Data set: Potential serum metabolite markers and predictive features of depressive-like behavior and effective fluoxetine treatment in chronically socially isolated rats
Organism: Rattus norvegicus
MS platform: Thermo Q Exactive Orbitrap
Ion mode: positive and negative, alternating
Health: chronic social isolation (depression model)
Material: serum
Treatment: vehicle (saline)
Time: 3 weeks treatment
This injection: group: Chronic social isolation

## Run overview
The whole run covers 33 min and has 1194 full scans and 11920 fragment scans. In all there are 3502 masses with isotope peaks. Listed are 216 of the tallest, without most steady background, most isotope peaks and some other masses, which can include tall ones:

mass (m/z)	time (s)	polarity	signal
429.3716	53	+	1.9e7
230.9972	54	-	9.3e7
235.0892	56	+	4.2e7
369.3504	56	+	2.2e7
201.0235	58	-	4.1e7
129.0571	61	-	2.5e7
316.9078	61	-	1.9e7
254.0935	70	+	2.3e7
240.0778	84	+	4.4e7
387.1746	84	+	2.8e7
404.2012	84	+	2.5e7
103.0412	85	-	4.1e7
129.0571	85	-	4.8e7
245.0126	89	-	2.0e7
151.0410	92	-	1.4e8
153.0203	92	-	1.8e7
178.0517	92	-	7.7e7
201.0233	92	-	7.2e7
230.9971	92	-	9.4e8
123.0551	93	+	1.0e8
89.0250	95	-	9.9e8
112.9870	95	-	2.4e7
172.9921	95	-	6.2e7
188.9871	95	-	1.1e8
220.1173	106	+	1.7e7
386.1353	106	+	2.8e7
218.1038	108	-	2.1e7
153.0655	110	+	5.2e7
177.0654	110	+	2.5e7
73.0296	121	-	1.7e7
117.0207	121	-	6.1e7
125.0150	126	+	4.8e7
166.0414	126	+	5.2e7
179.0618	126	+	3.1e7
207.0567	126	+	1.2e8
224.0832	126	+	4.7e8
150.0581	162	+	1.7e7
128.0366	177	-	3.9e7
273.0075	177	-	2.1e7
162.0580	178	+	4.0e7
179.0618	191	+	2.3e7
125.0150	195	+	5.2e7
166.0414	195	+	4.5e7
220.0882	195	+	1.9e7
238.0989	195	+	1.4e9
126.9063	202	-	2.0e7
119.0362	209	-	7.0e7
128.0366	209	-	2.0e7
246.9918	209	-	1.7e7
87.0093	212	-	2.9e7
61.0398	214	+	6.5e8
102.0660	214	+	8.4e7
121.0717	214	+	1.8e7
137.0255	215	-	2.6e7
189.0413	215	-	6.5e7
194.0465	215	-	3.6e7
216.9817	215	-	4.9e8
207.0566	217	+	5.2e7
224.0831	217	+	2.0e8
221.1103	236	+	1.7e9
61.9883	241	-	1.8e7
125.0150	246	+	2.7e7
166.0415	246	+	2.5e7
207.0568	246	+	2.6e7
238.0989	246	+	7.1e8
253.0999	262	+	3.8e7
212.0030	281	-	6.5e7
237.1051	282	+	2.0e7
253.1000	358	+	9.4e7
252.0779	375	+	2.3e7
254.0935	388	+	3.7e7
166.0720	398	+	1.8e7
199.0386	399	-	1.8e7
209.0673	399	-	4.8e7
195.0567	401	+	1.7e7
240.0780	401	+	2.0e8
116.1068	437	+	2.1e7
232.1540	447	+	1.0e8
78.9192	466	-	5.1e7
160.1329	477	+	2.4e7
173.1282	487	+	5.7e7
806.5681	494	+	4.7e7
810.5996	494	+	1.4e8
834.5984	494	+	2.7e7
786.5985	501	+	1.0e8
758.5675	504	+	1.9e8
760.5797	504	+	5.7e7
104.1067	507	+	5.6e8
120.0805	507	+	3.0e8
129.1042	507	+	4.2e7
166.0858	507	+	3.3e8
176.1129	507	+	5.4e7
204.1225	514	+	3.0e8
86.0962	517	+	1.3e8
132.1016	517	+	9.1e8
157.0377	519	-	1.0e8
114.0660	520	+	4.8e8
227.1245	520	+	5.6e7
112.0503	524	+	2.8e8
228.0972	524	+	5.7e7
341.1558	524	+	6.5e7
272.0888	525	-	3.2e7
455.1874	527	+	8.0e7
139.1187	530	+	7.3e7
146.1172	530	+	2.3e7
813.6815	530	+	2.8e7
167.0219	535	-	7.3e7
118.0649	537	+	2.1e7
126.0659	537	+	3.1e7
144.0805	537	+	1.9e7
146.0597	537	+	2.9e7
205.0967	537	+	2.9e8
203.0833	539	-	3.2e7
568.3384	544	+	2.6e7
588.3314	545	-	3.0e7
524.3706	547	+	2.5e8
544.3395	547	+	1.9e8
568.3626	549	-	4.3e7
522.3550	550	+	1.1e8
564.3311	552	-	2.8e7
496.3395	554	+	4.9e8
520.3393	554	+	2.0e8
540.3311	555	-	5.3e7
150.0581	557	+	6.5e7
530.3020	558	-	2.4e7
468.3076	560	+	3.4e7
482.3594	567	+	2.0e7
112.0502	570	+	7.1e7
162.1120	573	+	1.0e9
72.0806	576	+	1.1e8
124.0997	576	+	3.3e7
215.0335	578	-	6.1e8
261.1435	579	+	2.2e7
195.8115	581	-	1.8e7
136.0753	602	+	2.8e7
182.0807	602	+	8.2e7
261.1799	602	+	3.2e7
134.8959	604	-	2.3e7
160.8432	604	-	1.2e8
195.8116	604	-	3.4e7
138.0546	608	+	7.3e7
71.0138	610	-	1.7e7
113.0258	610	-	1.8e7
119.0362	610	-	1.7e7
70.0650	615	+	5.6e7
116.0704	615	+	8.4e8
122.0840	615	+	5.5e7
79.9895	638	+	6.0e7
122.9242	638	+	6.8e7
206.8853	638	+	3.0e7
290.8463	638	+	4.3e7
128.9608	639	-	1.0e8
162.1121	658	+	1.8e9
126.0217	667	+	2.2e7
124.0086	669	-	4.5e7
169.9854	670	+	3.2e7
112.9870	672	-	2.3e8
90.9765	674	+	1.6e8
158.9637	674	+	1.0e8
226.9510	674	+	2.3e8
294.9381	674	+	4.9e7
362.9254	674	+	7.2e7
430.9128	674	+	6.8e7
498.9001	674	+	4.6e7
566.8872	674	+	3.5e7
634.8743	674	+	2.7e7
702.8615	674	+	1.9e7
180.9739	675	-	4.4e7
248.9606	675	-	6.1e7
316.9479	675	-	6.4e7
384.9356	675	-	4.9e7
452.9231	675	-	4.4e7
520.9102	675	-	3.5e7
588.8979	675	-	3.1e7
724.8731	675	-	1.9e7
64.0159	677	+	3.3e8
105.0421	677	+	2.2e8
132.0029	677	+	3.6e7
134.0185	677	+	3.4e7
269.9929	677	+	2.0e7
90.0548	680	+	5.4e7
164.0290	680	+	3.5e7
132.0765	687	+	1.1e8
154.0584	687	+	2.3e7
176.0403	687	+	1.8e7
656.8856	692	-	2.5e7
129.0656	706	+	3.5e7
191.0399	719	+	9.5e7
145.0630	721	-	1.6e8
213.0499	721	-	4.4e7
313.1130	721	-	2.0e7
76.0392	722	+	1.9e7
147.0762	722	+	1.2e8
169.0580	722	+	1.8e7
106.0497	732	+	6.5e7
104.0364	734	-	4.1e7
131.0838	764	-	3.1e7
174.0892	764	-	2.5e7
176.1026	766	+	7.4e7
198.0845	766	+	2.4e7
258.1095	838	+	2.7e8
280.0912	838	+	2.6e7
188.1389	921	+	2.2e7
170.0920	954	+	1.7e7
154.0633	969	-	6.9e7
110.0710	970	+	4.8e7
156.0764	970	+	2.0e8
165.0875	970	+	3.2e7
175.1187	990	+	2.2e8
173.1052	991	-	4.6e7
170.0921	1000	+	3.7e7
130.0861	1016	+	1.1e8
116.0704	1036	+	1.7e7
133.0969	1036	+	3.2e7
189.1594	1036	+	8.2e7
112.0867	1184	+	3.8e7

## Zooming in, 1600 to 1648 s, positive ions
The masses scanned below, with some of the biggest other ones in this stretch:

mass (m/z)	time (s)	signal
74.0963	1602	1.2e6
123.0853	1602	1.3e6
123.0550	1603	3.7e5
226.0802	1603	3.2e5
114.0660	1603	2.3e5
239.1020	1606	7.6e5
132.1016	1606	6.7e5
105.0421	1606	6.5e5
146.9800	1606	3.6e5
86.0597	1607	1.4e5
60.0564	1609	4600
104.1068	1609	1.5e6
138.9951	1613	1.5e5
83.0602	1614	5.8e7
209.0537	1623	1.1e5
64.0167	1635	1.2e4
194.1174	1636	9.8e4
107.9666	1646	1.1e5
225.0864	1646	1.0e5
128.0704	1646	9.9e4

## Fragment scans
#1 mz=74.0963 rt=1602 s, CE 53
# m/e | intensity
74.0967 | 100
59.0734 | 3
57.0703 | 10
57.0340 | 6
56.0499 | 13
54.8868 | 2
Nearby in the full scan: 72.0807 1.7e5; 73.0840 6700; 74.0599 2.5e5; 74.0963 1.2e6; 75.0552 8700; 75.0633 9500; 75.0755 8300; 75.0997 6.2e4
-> Composition C4H12N+; not identified further.

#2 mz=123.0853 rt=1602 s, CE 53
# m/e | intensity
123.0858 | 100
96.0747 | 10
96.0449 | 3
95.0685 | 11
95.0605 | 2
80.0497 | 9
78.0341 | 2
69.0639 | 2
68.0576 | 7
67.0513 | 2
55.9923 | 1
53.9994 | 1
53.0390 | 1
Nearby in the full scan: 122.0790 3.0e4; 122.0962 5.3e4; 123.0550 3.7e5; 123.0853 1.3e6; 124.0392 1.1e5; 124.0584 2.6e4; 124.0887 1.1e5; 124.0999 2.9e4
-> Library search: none. No formula scored well. Mass differences fit HCN to 96.0747.

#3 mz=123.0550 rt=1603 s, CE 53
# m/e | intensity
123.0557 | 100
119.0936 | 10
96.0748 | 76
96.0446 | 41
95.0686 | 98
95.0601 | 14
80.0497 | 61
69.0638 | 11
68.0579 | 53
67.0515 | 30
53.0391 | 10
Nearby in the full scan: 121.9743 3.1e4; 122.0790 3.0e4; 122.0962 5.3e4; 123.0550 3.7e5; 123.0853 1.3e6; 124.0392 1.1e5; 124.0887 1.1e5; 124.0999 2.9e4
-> Composition C6H7N2O+; not identified further. The spectrum may be mixed.

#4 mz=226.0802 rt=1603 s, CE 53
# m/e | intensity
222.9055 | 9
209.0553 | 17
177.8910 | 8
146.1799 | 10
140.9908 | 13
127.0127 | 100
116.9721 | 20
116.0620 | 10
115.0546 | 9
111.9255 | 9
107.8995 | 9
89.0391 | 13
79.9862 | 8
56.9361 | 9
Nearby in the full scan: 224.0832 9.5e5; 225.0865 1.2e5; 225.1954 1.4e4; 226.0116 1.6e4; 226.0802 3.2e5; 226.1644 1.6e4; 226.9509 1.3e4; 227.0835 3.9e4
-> Composition C12H15ClNO+; not identified further. What was isolated is the M+2 isotope of that ion.

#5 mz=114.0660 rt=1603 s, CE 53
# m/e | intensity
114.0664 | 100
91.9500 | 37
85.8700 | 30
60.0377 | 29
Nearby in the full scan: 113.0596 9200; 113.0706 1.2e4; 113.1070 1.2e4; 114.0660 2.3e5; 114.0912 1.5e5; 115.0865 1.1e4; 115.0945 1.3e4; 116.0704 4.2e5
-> Best ion formula, uncertain: C4H8N3O+. A better scan would help confirm this.

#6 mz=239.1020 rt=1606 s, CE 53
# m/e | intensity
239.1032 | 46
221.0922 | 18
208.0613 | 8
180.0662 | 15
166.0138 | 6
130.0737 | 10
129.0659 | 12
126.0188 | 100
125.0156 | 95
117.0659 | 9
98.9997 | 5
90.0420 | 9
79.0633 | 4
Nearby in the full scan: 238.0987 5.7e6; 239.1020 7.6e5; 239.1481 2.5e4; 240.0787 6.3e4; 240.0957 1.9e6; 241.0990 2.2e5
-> Composition C13H17ClNO+; not identified further. What was isolated is the M+1 isotope of that ion.

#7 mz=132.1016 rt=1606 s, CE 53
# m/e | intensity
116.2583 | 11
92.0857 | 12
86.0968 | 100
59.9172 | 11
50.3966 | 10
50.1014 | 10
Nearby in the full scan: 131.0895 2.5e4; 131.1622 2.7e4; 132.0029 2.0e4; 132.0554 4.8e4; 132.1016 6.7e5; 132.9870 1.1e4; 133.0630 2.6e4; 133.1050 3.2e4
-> C6H14NO2+; most likely C6H13NO2 as [M+H]+. No structure assigned. Estimated probability 0.84. Class: Carboxylic acids and derivatives.
Chance of each structure for C6H13NO2 [M+H]+:
- Isoleucine, CCC(C)C(N)C(=O)O (0.27)
- Leucine, CC(C)CC(N)C(=O)O (0.06)
- none of these (0.67)
Annotated peaks:
- m/z 86.0968 C5H12N+

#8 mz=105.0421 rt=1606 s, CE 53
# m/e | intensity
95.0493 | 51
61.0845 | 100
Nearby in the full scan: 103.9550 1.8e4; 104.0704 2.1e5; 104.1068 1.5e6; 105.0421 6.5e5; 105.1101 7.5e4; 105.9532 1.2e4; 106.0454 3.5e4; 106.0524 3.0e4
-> Composition C4H6N2Na+; not identified further. This ion alone may not settle the call.

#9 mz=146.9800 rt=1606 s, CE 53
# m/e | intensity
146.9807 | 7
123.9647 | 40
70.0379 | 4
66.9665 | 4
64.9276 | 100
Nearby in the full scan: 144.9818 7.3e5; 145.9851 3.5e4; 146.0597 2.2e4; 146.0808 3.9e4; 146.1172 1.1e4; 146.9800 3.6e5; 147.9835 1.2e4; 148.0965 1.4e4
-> Reads as inorganic or metal-containing ion. Estimated probability 0.65.

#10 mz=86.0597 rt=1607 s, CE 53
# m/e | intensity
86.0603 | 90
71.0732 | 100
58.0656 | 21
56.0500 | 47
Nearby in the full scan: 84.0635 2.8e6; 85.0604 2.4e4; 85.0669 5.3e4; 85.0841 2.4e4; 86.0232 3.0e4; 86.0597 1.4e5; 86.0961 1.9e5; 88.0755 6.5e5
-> C4H8NO+; most likely C4H7NO as [M+H]+. No structure assigned. The spectrum may be mixed.

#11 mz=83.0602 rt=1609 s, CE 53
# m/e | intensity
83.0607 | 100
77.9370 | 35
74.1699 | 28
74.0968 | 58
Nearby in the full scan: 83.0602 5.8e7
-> Best ion formula, uncertain: C4H7N2+. A better scan would help confirm this. Some main peaks are unassigned, so the spectrum may be mixed.

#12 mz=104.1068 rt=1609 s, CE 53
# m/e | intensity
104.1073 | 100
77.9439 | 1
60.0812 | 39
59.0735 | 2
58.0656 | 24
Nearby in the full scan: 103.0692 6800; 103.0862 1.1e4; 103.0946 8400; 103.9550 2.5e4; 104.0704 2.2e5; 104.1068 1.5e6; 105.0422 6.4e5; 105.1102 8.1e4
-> Tentatively Choline, C[N+](C)(C)CCO (C5H14NO, [M]+). Estimated probability 0.67. Class: Organonitrogen compounds.
Chance of each structure for C5H14NO [M]+:
- Choline, C[N+](C)(C)CCO (0.67)
- none of these (0.33)
Annotated peaks:
- m/z 104.1073 precursor
- m/z 60.0812 C3H10N+
- m/z 58.0656 C3H8N+

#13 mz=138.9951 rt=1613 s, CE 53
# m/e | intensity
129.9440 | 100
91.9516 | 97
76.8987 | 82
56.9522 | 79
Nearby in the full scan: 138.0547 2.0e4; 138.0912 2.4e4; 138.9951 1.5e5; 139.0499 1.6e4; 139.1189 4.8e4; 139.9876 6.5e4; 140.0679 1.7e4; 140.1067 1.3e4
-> Reads as inorganic or metal-containing ion. Estimated probability 0.65.

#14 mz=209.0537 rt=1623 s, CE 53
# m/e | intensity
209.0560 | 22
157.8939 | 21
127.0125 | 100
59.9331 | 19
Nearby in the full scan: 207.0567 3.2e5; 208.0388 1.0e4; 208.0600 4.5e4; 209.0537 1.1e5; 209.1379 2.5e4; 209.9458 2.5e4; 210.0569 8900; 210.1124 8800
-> Composition C12H12ClO+; not identified further. What was isolated is the M+2 isotope of that ion.

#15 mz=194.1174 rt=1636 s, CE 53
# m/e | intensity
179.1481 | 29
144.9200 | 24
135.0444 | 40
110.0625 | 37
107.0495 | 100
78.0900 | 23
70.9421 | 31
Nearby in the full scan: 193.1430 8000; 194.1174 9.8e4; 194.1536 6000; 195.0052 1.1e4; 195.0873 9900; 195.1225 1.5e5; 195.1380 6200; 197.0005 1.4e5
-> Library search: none. No formula scored well. Mass differences fit C3H9N to 135.0444.

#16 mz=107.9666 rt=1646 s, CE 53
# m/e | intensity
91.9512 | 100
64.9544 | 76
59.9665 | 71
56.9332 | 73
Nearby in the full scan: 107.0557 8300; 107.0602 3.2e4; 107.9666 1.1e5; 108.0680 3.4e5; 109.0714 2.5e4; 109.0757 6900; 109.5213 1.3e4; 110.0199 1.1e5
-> Reads as inorganic or metal-containing ion. Estimated probability 0.65. The spectrum may be mixed.

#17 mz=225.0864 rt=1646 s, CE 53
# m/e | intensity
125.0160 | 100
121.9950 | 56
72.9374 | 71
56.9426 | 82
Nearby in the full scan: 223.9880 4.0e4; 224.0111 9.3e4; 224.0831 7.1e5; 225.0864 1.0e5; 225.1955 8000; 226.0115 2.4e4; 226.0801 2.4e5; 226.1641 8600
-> Best ion formula, uncertain: C10H13N2O4+. Some main peaks are unassigned, so the spectrum may be mixed.

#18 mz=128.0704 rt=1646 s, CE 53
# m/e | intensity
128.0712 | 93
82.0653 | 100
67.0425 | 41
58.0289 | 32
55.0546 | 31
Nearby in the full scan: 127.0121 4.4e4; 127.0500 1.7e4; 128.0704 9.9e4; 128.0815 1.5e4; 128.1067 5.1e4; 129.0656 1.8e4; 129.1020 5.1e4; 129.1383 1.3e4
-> C6H10NO2+; most likely C6H9NO2 as [M+H]+. No structure assigned. Estimated probability 0.75. Class: Carboxylic acids and derivatives.
Chance of each structure for C6H9NO2 [M+H]+:
- 4-methyl-2-pyrroline-5-carboxylic acid, CC1C=CNC1C(=O)O (0.07)
- 2,3,4,5-tetrahydropyridine-2-carboxylic acid, O=C(O)C1CCCC=N1 (0.05)
- 4-Methylene-proline, C=C1CNC(C(=O)O)C1 (0.04)
- none of these (0.84)
Annotated peaks:
- m/z 128.0712 precursor
- m/z 82.0653 C5H8N+
- m/z 58.0289 C2H4NO+
- m/z 55.0546 C4H7+

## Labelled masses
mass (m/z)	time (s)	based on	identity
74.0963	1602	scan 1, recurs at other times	probably C4H12N+ (perhaps background, or a peak's tail)
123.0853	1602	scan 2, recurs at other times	unassigned (perhaps background, or a peak's tail)
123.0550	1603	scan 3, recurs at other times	probably C6H7N2O+ (the spectrum may be mixed) (perhaps background, or a peak's tail)
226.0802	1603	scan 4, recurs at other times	perhaps an isotope peak of C12H15ClNO+ (perhaps background, or a peak's tail)
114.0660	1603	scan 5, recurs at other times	tentatively C4H8N3O+ (perhaps background, or a peak's tail)
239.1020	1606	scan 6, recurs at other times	perhaps an isotope peak of C13H17ClNO+ (perhaps background, or a peak's tail)
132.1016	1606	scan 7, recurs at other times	probably C6H13NO2 [M+H]+ (perhaps background, or a peak's tail)
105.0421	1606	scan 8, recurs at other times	probably C4H6N2Na+ (perhaps background, or a peak's tail)
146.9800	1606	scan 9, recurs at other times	probably an inorganic or metal-containing ion (perhaps background, or a peak's tail)
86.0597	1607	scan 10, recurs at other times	probably C4H7NO [M+H]+ (the spectrum may be mixed) (perhaps background, or a peak's tail)
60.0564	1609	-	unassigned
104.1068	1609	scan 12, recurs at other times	tentatively Choline, C5H14NO [M]+ (perhaps background, or a peak's tail)
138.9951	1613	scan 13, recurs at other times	probably an inorganic or metal-containing ion (perhaps background, or a peak's tail)
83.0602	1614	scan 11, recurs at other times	tentatively C4H7N2+ (the spectrum may be mixed) (perhaps background, or a peak's tail)
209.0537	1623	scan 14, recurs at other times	perhaps an isotope peak of C12H12ClO+ (perhaps background, or a peak's tail)
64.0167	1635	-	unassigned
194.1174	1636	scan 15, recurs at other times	unassigned (perhaps background, or a peak's tail)
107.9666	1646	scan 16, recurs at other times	probably an inorganic or metal-containing ion (perhaps background, or a peak's tail)
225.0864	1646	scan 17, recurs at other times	tentatively C10H13N2O4+ (the spectrum may be mixed) (perhaps background, or a peak's tail)
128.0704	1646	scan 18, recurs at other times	probably C6H9NO2 [M+H]+ (perhaps background, or a peak's tail)